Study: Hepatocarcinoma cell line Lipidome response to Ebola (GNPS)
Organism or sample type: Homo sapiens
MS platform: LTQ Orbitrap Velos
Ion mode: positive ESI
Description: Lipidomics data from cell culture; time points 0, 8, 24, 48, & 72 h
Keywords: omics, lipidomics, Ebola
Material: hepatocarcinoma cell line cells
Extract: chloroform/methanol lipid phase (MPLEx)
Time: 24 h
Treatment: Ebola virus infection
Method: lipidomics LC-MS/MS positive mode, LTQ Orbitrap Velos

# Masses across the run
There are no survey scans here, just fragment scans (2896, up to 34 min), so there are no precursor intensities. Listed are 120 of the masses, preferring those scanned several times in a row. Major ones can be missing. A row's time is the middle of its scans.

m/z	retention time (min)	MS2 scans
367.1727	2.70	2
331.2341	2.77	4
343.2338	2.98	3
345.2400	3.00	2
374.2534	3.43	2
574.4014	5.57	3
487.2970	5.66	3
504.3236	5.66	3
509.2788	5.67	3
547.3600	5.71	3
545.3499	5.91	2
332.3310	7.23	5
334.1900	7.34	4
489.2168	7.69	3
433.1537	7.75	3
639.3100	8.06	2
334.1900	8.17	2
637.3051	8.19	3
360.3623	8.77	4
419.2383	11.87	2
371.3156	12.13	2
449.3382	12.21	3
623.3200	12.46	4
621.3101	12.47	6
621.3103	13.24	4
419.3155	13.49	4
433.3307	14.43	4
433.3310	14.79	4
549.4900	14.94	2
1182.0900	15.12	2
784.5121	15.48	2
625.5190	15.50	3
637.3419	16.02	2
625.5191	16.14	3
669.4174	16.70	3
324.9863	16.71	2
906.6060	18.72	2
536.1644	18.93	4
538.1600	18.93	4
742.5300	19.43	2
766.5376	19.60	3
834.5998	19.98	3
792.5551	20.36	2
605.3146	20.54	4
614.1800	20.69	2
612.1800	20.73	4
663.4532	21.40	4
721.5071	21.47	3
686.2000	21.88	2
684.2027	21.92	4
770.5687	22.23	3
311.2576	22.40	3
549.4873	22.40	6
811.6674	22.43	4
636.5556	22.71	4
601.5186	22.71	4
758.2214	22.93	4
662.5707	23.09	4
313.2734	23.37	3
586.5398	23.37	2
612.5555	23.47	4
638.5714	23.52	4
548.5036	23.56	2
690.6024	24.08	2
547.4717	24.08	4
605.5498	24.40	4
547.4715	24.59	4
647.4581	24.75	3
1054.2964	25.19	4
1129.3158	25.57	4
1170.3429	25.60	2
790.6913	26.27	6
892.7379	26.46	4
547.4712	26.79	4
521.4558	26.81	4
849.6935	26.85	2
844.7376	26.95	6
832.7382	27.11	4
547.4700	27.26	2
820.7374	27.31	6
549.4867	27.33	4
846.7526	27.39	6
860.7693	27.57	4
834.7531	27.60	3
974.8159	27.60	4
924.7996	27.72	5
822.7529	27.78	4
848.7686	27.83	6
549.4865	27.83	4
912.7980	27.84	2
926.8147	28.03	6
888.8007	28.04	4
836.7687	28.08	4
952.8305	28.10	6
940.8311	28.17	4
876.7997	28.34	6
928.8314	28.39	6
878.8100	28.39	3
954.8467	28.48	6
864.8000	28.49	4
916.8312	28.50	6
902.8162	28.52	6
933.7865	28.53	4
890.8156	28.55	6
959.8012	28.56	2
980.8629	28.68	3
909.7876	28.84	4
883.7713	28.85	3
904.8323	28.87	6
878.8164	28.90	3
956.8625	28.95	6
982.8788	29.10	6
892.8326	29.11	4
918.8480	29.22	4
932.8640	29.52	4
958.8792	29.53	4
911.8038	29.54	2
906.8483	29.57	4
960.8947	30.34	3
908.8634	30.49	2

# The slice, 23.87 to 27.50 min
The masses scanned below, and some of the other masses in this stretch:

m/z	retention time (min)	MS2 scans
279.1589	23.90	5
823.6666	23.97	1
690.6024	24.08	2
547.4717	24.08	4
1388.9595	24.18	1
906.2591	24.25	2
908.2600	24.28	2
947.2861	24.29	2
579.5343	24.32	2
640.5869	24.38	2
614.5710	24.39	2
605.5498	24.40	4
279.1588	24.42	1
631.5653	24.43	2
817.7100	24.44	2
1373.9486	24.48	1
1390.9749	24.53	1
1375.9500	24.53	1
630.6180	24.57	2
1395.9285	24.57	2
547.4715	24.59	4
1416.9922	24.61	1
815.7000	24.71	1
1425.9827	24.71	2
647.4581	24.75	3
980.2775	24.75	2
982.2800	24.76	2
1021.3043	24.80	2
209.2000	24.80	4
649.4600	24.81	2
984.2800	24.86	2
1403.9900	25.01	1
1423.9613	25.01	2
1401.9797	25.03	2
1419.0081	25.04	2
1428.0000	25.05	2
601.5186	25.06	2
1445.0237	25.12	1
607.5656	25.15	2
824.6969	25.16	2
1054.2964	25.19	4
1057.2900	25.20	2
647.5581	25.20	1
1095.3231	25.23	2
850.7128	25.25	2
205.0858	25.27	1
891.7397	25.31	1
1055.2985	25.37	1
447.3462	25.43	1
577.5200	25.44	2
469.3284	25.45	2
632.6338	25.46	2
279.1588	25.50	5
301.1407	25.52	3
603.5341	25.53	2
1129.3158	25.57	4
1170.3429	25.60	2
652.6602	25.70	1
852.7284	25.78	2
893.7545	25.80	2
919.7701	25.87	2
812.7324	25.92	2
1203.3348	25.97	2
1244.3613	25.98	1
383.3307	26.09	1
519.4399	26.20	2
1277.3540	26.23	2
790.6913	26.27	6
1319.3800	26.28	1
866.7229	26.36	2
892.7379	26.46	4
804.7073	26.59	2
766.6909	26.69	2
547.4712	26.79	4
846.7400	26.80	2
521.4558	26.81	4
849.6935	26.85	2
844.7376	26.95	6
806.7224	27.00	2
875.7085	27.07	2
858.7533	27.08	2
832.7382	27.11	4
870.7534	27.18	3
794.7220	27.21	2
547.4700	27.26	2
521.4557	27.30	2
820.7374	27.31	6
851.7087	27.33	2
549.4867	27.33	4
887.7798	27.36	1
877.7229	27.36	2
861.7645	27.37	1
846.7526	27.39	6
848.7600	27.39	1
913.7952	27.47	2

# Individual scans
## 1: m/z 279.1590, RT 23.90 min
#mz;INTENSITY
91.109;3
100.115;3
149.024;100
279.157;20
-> C16H23O4+; most likely C16H22O4 as [M+H]+. No structure assigned. Likely class: Benzene and substituted derivatives.
Structure candidates for C16H22O4 [M+H]+, most likely first: Dibutyl phthalate, CCCCOC(=O)c1ccccc1C(=O)OCCCC, p=0.29 | Diisobutyl phthalate, CC(C)COC(=O)c1ccccc1C(=O)OCC(C)C, p=0.08 | Octyl hydrogen phthalate, CCCCCCCCOC(=O)c1ccccc1C(=O)O, p=0.07 | none of these, p=0.56
Annotated peaks: 149.024: C8H5O3+ (loss of C8H18O) | 279.157: C16H23O4+ precursor

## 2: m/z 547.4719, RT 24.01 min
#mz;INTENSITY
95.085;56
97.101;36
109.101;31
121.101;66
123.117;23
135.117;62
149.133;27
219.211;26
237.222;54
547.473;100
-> Ion formula C35H63O4+; adduct and structure open. Likely class: Glycerolipids.
Annotated peaks: 95.085: C7H11+ | 97.101: C7H13+ | 109.101: C8H13+ | 121.101: C9H13+ | 123.117: C9H15+ | 135.117: C10H15+ | 149.133: C11H17+ | 219.211: C16H27+ | 237.222: C16H29O+ | 547.473: C35H63O4+ precursor

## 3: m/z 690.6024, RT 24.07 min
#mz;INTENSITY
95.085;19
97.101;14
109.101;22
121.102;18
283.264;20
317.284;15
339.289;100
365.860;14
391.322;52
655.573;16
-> C43H80NO5+; most likely C43H76O5 as [M+NH4]+. No structure assigned. Likely class: Glycerolipids.
Annotated peaks: 95.085: C7H11+ | 97.101: C7H13+ | 109.101: C8H13+ | 121.102: C9H13+ | 283.264: C18H35O2+ | 317.284: C22H37O+ | 339.289: C21H39O3+ | 391.322: C25H43O3+

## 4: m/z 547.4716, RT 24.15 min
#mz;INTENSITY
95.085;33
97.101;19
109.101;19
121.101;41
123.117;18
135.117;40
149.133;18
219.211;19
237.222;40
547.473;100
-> C35H63O4+; most likely C35H64O5 as [M+H-H2O]+. No structure assigned. Likely class: Glycerolipids.
Annotated peaks: 95.085: C7H11+ | 97.101: C7H13+ | 109.101: C8H13+ | 121.101: C9H13+ | 123.117: C9H15+ | 135.117: C10H15+ | 149.133: C11H17+ | 219.211: C16H27+ | 237.222: C16H29O+ | 547.473: C35H63O4+ precursor

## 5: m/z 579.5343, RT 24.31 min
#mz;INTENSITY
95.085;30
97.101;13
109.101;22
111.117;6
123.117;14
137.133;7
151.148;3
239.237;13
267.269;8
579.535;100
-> Ion formula C37H71O4+; adduct and structure open.
Annotated peaks: 95.085: C7H11+ | 97.101: C7H13+ | 109.101: C8H13+ | 111.117: C8H15+ | 123.117: C9H15+ | 137.133: C10H17+ | 151.148: C11H19+ | 239.237: C16H31O+ | 267.269: C18H35O+ | 579.535: C37H71O4+ precursor

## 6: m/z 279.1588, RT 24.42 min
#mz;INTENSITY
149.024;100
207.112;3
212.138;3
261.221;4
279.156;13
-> C16H23O4+; most likely C16H22O4 as [M+H]+. No structure assigned. Likely class: Benzene and substituted derivatives.
Structure candidates for C16H22O4 [M+H]+, most likely first: Diisobutyl phthalate, CC(C)COC(=O)c1ccccc1C(=O)OCC(C)C, p=0.29 | Dibutyl phthalate, CCCCOC(=O)c1ccccc1C(=O)OCCCC, p=0.08 | Octyl hydrogen phthalate, CCCCCCCCOC(=O)c1ccccc1C(=O)O, p=0.07 | none of these, p=0.56
Annotated peaks: 149.024: C8H5O3+ (loss of C8H18O) | 279.156: C16H23O4+ precursor

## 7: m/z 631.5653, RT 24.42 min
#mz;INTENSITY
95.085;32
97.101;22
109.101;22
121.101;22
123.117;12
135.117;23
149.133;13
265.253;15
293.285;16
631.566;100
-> Best ion formula, uncertain: C41H75O4+.
Annotated peaks: 95.085: C7H11+ | 97.101: C7H13+ | 109.101: C8H13+ | 121.101: C9H13+ | 123.117: C9H15+ | 135.117: C10H15+ | 149.133: C11H17+ | 265.253: C18H33O+ | 293.285: C20H37O+ | 631.566: C41H75O4+ precursor

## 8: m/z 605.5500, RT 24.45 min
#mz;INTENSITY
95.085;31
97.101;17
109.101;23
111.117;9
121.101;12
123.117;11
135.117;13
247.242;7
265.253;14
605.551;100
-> Ion formula C39H73O4+; adduct and structure open. Likely class: Glycerolipids.
Annotated peaks: 95.085: C7H11+ | 97.101: C7H13+ | 109.101: C8H13+ | 111.117: C8H15+ | 121.101: C9H13+ | 123.117: C9H15+ | 135.117: C10H15+ | 247.242: C18H31+ | 265.253: C18H33O+ | 605.551: C39H73O4+ precursor

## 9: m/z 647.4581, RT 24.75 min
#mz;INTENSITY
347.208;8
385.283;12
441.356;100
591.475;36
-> Ion formula C42H64O3P+; adduct and structure open. A better scan would help confirm this.

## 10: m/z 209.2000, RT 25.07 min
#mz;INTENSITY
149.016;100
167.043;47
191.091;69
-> Best ion formula, uncertain: C13H25N2+. A better scan would help confirm this. Some main peaks are unassigned, so the spectrum may be mixed.

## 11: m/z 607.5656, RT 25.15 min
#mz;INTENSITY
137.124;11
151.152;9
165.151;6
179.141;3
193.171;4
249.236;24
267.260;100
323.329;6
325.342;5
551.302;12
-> Ion formula C39H75O4+; adduct and structure open. A better scan would help confirm this.

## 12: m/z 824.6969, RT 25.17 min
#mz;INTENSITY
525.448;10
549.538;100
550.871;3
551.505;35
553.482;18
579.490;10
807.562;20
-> Best ion formula, uncertain: C49H94NO8+. A better scan would help confirm this. Some main peaks are unassigned, so the spectrum may be mixed.

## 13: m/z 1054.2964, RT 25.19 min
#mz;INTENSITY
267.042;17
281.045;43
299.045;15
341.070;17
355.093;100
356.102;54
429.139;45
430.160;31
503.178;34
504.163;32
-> Likely siloxane background ion. A better scan would help confirm this.

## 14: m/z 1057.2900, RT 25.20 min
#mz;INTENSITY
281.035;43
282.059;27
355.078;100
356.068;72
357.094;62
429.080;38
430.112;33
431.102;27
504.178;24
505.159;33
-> Likely siloxane background ion. A better scan would help confirm this.

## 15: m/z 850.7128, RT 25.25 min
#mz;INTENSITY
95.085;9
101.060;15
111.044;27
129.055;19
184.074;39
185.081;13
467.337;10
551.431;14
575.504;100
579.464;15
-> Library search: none. No confident formula. Small ions: 129.055 C6H9O3+, 111.044 C6H7O2+, 101.060 C5H9O2+, 95.085 C7H11+.

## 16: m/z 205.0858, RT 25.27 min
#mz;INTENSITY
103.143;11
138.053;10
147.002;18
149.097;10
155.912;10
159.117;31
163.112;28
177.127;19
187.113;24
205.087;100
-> Best ion formula, uncertain: C12H13O3+. A better scan would help confirm this.

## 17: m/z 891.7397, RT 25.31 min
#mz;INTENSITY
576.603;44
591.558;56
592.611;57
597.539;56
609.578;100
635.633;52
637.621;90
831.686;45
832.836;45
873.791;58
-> Best ion formula, uncertain: C53H99N2O8+. This ion alone may not settle the call.

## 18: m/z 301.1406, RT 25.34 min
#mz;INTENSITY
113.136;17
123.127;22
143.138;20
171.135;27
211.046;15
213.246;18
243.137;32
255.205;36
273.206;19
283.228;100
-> Best ion formula, uncertain: C16H22NaO4+. Some main peaks are unassigned, so the spectrum may be mixed.

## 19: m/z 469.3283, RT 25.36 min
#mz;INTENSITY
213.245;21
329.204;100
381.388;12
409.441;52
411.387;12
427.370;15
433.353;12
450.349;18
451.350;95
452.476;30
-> Best ion formula, uncertain: C28H46NaO4+.

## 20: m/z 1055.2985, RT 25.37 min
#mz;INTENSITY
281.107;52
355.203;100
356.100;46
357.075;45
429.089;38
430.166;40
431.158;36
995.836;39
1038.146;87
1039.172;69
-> Likely siloxane background ion. A better scan would help confirm this.

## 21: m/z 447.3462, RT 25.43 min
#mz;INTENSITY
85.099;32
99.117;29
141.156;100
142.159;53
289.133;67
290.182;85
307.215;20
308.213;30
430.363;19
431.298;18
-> Best ion formula, uncertain: C28H47O4+. Some main peaks are unassigned, so the spectrum may be mixed.

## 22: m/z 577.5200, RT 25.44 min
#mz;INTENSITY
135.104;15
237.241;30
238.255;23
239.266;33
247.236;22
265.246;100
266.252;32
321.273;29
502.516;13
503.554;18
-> Ion formula C37H69O4+; adduct and structure open. A better scan would help confirm this. Some main peaks are unassigned, so the spectrum may be mixed.

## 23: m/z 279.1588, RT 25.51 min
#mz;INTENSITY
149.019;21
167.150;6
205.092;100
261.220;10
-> Ion formula C16H23O4+; adduct and structure open. Some main peaks are unassigned, so the spectrum may be mixed.

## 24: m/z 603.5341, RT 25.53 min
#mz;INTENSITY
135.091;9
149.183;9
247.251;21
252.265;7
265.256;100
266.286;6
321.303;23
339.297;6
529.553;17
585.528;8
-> Best ion formula, uncertain: C39H71O4+. Some main peaks are unassigned, so the spectrum may be mixed.

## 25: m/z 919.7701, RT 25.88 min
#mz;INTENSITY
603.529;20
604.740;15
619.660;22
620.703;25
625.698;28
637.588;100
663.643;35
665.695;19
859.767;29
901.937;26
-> Best ion formula, uncertain: C58H104NaO6+.

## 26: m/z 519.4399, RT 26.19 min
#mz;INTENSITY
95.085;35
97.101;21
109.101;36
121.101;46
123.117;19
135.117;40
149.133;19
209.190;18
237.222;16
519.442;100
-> Ion formula C33H59O4+; adduct and structure open.
Annotated peaks: 95.085: C7H11+ | 97.101: C7H13+ | 109.101: C8H13+ | 121.101: C9H13+ | 123.117: C9H15+ | 135.117: C10H15+ | 149.133: C11H17+ | 209.190: C14H25O+ | 237.222: C16H29O+ | 519.442: C33H59O4+ precursor

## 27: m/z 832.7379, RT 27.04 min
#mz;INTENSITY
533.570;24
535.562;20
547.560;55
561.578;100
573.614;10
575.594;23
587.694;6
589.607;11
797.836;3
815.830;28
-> Ion formula C52H98NO6+; adduct and structure open. A better scan would help confirm this.

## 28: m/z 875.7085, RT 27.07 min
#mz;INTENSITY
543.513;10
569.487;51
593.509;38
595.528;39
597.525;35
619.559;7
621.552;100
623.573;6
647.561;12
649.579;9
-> Ion formula C55H96NaO6+; adduct and structure open. A better scan would help confirm this.

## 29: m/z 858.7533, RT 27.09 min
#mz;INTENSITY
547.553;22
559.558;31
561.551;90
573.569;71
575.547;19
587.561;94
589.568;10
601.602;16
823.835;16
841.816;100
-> Best ion formula, uncertain: C54H100NO6+. A better scan would help confirm this.

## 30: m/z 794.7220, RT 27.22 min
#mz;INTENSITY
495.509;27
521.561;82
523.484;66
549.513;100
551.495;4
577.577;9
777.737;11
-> Best ion formula, uncertain: C49H96NO6+.

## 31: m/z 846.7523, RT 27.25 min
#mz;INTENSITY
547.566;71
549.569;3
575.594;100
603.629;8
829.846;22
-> Best ion formula, uncertain: C53H100NO6+. A better scan would help confirm this.

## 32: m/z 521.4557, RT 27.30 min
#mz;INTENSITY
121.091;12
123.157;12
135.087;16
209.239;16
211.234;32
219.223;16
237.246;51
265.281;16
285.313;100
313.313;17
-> Best ion formula, uncertain: C33H61O4+. A better scan would help confirm this. Some main peaks are unassigned, so the spectrum may be mixed.

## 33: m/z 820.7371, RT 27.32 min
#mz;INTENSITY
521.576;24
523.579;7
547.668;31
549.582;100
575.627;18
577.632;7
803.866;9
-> Ion formula C51H98NO6+; adduct and structure open. A better scan would help confirm this.

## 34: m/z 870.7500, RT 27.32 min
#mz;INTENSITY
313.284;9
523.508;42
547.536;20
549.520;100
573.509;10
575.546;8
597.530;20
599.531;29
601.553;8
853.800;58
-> Best ion formula, uncertain: C55H100NO6+. A better scan would help confirm this.

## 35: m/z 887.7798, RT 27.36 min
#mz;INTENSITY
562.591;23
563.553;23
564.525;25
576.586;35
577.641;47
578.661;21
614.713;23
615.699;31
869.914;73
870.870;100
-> Ion formula C55H103N2O6+; adduct and structure open. This ion alone may not settle the call.

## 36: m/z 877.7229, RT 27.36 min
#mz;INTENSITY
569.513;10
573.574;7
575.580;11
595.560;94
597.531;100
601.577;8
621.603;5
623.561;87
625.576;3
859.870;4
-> Ion formula C55H98NaO6+; adduct and structure open. A better scan would help confirm this.

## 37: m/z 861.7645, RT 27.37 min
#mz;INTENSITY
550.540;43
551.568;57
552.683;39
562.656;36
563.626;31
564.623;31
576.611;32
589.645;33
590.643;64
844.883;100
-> Best ion formula, uncertain: C53H101N2O6+. This ion alone may not settle the call.

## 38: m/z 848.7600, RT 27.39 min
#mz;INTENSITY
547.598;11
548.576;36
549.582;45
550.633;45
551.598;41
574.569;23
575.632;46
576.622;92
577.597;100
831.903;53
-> Best ion formula, uncertain: C53H100NO6+. What was isolated is the M+2 isotope of that ion.

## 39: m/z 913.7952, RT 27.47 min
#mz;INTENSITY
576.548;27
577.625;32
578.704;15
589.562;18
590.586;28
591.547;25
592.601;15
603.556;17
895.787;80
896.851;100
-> Best ion formula, uncertain: C57H105N2O6+. This ion alone may not settle the call.
Annotated peaks: 590.586: C39H76NO2+ | 591.547: C37H71N2O3+ | 603.556: C36H75O6+ | 895.787: C57H103N2O5+ (loss of H2O)

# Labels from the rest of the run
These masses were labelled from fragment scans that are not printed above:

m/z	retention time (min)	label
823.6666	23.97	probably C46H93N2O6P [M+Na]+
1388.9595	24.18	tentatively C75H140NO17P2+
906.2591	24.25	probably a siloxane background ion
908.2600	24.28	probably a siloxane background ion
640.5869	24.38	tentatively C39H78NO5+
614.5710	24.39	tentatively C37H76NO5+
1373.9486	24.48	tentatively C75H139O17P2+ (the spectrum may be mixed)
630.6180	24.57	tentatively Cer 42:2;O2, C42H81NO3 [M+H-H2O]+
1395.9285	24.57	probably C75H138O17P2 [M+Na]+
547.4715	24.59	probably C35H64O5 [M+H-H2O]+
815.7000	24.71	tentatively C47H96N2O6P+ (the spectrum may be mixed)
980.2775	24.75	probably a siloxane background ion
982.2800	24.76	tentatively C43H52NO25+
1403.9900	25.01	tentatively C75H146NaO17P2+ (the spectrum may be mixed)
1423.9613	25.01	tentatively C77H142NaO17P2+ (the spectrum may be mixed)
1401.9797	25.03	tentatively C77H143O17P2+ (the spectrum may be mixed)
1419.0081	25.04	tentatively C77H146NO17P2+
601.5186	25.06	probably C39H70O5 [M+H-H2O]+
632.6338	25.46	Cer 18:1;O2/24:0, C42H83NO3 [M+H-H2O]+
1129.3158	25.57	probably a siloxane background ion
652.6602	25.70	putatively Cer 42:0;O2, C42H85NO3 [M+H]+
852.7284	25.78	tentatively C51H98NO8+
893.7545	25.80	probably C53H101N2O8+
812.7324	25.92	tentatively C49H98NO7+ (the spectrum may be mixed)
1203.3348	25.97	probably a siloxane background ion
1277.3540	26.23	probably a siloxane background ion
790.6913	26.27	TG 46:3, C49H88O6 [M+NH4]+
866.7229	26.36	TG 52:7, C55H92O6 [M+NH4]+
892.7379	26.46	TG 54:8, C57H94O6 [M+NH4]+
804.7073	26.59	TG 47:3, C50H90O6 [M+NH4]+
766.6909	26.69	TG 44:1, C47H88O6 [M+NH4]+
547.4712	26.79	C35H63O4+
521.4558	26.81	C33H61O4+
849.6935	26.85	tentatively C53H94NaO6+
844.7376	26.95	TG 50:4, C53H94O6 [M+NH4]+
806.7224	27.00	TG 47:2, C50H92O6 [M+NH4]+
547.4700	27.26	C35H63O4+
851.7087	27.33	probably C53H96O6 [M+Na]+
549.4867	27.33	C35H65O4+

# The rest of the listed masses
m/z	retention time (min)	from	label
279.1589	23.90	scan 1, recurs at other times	probably C16H22O4 [M+H]+ (perhaps background, or a peak's tail)
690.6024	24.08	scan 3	probably C43H76O5 [M+NH4]+
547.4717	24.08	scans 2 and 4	probably C35H64O5 [M+H-H2O]+
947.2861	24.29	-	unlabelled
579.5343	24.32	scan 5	C37H71O4+
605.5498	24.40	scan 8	C39H73O4+
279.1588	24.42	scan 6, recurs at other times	probably C16H22O4 [M+H]+ (perhaps background, or a peak's tail)
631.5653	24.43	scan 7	tentatively C41H75O4+
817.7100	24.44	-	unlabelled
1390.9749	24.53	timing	probably [M+NH4]+ of the molecule that gives 1395.9285 (C75H138O17P2)
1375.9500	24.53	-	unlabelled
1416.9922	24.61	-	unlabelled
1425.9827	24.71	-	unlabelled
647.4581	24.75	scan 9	probably C42H64O3P+
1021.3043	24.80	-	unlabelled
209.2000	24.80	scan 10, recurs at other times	tentatively C13H25N2+ (the spectrum may be mixed) (perhaps background, or a peak's tail)
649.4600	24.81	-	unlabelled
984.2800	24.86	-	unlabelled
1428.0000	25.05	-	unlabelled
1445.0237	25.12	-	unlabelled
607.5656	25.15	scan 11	probably C39H75O4+
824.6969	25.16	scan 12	tentatively C49H94NO8+ (the spectrum may be mixed)
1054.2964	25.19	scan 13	probably a siloxane background ion
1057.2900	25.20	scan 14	probably a siloxane background ion
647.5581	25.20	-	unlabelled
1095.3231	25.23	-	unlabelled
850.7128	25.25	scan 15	unlabelled
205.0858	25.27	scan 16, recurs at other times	tentatively C12H13O3+ (perhaps background, or a peak's tail)
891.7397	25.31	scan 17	tentatively C53H99N2O8+
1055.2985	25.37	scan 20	probably a siloxane background ion
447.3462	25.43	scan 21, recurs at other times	tentatively C28H47O4+ (the spectrum may be mixed) (perhaps background, or a peak's tail)
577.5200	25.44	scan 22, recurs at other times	probably C37H69O4+ (the spectrum may be mixed) (perhaps background, or a peak's tail)
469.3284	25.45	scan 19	tentatively C28H46NaO4+
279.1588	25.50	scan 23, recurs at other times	probably C16H23O4+ (the spectrum may be mixed) (perhaps background, or a peak's tail)
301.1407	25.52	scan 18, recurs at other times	tentatively C16H22NaO4+ (the spectrum may be mixed) (perhaps background, or a peak's tail)
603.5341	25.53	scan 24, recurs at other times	tentatively C39H71O4+ (the spectrum may be mixed) (perhaps background, or a peak's tail)
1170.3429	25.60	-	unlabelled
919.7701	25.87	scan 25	tentatively C58H104NaO6+
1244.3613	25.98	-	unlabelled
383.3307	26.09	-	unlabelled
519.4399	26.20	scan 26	C33H59O4+
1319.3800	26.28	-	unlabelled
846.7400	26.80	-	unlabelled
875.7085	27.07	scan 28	probably C55H96NaO6+
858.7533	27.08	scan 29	tentatively C54H100NO6+
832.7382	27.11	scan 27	probably C52H98NO6+
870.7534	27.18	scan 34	tentatively C55H100NO6+
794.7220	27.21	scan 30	tentatively C49H96NO6+
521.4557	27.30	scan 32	tentatively C33H61O4+ (the spectrum may be mixed)
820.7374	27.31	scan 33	probably C51H98NO6+
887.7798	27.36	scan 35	probably C55H103N2O6+
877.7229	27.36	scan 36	probably C55H98NaO6+
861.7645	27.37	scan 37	tentatively C53H101N2O6+
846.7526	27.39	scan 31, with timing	probably [M+NH4]+ of the molecule that gives 851.7087 (C53H96O6)
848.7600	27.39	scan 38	perhaps an isotope peak of C53H100NO6+
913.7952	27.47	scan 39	tentatively C57H105N2O6+

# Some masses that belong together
- At 24.57 min, 2 masses probably come from one molecule, C75H138O17P2: 1395.9285 [M+Na]+ and 1390.9749 [M+NH4]+.
- At 27.33 min, 2 masses probably come from one molecule, C53H96O6: 851.7087 [M+Na]+ and 846.7526 [M+NH4]+.